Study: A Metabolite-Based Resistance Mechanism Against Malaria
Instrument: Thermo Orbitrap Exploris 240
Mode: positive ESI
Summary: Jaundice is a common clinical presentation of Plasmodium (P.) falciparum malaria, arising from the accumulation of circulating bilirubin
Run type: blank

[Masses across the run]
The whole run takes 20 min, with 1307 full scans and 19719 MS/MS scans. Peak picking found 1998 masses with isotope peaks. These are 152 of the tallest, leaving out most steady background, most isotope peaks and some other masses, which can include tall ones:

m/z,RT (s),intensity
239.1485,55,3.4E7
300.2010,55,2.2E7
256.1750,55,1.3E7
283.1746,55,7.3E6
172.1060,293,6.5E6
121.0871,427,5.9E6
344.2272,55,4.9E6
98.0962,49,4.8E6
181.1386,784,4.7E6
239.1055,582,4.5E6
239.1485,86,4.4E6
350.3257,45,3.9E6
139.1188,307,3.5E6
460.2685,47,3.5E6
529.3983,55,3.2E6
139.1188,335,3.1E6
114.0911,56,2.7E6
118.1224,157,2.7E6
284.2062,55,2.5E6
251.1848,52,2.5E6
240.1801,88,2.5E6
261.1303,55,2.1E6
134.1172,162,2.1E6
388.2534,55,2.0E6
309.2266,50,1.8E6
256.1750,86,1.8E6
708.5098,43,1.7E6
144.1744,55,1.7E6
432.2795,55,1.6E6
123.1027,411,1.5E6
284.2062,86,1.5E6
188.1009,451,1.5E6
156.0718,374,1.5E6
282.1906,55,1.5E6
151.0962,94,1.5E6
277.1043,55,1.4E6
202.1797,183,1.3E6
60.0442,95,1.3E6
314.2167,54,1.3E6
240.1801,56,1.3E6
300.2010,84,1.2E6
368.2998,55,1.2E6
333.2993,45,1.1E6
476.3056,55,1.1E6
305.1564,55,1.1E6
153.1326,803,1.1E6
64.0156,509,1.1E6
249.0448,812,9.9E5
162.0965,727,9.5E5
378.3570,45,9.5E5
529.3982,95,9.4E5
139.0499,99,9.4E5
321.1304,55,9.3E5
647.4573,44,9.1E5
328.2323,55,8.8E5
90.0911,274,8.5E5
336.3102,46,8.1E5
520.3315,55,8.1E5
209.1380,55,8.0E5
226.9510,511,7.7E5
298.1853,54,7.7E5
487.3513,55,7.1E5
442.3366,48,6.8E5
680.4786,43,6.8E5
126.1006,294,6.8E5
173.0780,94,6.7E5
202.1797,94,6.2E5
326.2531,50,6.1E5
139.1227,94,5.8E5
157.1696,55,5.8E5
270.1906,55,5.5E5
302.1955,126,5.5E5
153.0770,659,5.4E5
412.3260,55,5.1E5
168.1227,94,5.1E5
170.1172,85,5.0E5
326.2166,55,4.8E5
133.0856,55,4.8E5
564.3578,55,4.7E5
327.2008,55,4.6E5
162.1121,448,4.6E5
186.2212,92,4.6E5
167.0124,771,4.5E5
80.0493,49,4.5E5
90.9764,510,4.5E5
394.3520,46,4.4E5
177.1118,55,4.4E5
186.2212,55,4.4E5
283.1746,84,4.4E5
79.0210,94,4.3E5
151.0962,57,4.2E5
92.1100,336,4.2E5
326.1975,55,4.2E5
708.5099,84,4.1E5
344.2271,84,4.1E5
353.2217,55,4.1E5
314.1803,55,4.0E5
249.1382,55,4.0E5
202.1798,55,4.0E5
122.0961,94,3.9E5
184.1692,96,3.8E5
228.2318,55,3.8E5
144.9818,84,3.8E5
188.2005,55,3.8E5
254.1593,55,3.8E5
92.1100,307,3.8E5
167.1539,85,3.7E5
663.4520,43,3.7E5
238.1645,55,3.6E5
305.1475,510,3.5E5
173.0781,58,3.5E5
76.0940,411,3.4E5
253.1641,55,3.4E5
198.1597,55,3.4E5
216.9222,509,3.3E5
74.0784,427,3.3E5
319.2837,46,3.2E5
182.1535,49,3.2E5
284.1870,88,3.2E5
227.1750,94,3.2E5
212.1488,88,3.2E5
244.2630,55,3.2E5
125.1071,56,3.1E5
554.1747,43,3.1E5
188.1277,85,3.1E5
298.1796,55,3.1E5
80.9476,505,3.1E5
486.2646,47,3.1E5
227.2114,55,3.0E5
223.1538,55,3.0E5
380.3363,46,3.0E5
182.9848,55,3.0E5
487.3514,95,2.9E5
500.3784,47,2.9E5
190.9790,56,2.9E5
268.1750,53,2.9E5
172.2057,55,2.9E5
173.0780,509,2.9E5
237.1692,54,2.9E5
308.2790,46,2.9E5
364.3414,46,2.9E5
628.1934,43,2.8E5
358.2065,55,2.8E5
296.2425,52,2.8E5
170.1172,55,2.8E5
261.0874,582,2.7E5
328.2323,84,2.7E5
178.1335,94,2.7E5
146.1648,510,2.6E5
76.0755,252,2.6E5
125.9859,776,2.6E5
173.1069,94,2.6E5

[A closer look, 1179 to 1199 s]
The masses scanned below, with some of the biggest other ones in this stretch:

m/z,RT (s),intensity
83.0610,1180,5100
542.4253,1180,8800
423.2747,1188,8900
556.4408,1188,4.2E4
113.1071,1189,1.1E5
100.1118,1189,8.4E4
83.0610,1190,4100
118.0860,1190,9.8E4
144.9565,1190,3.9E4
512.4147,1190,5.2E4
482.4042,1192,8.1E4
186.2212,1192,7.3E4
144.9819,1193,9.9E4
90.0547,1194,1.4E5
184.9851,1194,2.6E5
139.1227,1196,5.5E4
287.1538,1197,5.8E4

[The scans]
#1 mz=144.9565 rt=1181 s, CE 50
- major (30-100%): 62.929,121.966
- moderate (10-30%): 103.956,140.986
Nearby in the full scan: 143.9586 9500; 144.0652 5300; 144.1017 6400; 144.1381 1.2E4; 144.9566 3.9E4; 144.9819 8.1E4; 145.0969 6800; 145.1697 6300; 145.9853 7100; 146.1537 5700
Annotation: Reads as inorganic or metal-containing ion. Confidence 0.80. The spectrum may be mixed.

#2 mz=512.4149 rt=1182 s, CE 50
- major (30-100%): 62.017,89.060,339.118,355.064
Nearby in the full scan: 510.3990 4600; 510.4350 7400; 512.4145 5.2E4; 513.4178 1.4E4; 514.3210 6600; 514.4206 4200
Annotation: Ion formula C26H58NO8+; adduct and structure open. This scan alone may not settle the call. Some main peaks are unassigned, so the spectrum may be mixed.

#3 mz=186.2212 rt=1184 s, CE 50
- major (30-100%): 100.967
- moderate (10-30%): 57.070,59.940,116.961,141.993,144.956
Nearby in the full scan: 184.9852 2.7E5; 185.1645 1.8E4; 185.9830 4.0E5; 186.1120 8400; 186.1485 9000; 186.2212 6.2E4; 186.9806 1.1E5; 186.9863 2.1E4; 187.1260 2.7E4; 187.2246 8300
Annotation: Tentative composition C12H28N+. This scan alone may not settle the call. Some main peaks are unassigned, so the spectrum may be mixed. The spectrum may be mixed.

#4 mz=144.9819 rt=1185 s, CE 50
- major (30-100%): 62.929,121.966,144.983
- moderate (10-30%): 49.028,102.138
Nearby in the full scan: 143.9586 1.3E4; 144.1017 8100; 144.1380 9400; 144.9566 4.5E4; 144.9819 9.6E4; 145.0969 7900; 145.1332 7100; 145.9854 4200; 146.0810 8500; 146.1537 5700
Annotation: Reads as inorganic or metal-containing ion. Confidence 0.65.

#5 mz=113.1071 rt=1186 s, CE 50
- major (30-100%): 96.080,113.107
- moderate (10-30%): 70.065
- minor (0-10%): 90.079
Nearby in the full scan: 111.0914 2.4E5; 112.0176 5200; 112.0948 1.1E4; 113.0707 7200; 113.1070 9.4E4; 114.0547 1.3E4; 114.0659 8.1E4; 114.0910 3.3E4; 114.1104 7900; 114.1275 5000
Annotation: Peaks explained: 96.080 C6H10N+, 70.065 C4H8N+. Ion formula C6H13N2+; adduct and structure open. Confidence 0.99.

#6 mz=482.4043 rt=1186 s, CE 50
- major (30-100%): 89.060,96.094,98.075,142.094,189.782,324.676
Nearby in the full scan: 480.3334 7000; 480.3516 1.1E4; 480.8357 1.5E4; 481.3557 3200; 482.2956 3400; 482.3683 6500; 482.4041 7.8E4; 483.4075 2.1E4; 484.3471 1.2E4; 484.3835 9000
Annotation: Ion formula C25H56NO7+; adduct and structure open. This scan alone may not settle the call. Some main peaks are unassigned, so the spectrum may be mixed.

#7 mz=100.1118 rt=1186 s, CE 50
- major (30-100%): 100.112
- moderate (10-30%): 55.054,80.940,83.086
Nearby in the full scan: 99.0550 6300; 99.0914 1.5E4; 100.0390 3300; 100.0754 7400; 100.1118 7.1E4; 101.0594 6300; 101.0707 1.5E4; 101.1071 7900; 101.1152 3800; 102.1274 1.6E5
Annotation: Fragment formulas: 83.086 C6H11+, 55.054 C4H7+. Ion formula C6H14N+; adduct and structure open. Confidence 1.00.

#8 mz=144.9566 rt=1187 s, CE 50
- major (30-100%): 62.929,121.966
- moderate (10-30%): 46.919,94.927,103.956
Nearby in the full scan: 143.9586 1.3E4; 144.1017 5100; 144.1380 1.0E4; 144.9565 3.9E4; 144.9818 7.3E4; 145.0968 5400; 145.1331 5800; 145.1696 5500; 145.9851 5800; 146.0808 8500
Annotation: Reads as inorganic or metal-containing ion. Confidence 0.65. The spectrum may be mixed.

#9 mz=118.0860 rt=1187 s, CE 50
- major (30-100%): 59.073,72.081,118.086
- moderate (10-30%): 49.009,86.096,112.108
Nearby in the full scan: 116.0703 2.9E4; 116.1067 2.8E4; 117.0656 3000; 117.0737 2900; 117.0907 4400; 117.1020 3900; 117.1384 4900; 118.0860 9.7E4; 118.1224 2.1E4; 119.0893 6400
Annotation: Ion formula C5H12NO2+; adduct and structure open. Confidence 1.00. Class: Carboxylic acids and derivatives.

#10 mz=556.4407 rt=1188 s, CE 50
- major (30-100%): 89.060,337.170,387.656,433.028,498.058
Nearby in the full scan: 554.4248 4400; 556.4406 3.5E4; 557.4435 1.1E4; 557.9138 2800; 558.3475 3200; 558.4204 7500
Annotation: Tentative composition C28H62NO9+. This scan alone may not settle the call. Some main peaks are unassigned, so the spectrum may be mixed.

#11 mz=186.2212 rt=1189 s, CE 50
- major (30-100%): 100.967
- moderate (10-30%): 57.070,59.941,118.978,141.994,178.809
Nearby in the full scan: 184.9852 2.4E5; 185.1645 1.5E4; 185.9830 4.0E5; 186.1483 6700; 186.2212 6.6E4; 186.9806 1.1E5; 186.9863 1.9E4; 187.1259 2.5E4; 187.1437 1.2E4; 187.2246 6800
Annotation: Tentative composition C12H28N+. Some main peaks are unassigned, so the spectrum may be mixed. The spectrum may be mixed.

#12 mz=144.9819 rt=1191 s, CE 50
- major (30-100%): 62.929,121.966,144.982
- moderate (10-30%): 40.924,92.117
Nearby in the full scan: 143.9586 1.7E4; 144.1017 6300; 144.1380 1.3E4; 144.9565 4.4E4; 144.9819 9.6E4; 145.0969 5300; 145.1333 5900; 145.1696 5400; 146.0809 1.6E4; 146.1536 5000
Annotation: Reads as inorganic or metal-containing ion. Confidence 0.65.

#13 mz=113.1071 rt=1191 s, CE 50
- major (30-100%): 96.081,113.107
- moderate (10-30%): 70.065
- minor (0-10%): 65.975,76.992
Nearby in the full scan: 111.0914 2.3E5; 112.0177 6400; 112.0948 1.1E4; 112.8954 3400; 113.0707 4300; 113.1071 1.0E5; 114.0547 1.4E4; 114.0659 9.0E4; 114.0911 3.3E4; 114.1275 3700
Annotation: Assigned product ions: 96.081 C6H10N+, 70.065 C4H8N+. C6H13N2+; most likely C6H12N2 as [M+H]+. No structure assigned. Confidence 0.88.

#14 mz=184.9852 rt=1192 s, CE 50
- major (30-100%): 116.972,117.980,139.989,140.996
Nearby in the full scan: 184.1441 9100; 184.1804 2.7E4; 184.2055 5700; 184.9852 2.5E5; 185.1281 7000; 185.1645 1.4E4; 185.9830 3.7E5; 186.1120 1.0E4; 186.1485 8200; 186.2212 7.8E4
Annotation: Reads as inorganic or metal-containing ion. Confidence 0.65.

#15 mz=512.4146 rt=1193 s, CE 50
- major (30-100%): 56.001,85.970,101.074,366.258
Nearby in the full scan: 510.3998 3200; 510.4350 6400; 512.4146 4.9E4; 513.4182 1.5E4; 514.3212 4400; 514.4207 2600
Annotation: Tentative composition C26H58NO8+. This scan alone may not settle the call. Some main peaks are unassigned, so the spectrum may be mixed.

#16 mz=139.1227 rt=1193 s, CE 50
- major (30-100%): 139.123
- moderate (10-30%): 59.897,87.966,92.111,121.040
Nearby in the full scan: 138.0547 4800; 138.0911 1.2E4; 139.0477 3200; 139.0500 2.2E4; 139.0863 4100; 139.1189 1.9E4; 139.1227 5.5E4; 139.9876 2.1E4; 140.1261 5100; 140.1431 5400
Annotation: Ion formula C8H15N2+; adduct and structure open. This scan alone may not settle the call.

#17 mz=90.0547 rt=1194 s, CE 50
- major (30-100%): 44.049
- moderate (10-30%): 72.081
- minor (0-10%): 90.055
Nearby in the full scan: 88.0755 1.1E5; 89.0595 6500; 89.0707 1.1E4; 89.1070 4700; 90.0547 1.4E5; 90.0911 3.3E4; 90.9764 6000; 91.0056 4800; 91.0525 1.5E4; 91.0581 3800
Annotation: Tentatively Alanine, CC(N)C(=O)O (C3H7NO2, [M+H]+). Confidence 0.51. Class: Carboxylic acids and derivatives.
Chance of each structure for C3H7NO2 [M+H]+:
  Alanine, CC(N)C(=O)O, p=51%
  Sarcosine, CNCC(=O)O, p=13%
  none of these, p=36%

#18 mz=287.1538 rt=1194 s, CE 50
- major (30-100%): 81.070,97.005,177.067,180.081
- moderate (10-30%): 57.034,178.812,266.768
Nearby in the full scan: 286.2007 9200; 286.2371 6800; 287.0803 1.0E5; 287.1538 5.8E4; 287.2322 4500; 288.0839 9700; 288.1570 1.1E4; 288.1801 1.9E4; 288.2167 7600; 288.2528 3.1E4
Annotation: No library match. No confident formula. The spectrum may be mixed.

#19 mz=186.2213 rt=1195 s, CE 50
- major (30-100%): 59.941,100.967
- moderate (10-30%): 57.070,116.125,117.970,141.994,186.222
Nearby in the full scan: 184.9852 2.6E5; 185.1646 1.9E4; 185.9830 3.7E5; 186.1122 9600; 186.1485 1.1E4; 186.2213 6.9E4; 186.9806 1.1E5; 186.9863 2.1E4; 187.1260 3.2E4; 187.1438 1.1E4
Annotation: Tentative composition C12H28N+. This scan alone may not settle the call. Some main peaks are unassigned, so the spectrum may be mixed. The spectrum may be mixed.

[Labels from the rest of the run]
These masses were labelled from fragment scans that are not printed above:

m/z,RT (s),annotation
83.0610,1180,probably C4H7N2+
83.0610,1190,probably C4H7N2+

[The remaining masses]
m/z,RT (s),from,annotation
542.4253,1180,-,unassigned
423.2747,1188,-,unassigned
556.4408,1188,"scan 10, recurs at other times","tentatively C28H62NO9+ (the spectrum may be mixed) (perhaps background, or a peak's tail)"
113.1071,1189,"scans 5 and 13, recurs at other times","probably C6H12N2 [M+H]+ (perhaps background, or a peak's tail)"
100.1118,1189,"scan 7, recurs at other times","C6H14N+ (perhaps background, or a peak's tail)"
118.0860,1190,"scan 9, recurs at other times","C5H12NO2+ (perhaps background, or a peak's tail)"
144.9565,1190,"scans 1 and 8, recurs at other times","probably an inorganic or metal-containing ion (perhaps background, or a peak's tail)"
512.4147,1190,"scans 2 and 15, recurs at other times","probably C26H58NO8+ (the spectrum may be mixed) (perhaps background, or a peak's tail)"
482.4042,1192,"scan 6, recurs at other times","probably C25H56NO7+ (the spectrum may be mixed) (perhaps background, or a peak's tail)"
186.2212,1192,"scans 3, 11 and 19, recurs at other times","tentatively C12H28N+ (the spectrum may be mixed) (perhaps background, or a peak's tail)"
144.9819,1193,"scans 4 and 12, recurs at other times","probably an inorganic or metal-containing ion (perhaps background, or a peak's tail)"
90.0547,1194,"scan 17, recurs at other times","tentatively Alanine, C3H7NO2 [M+H]+ (perhaps background, or a peak's tail)"
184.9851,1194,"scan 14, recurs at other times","probably an inorganic or metal-containing ion (perhaps background, or a peak's tail)"
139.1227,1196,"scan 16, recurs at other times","probably C8H15N2+ (perhaps background, or a peak's tail)"
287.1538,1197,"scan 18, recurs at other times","unassigned (perhaps background, or a peak's tail)"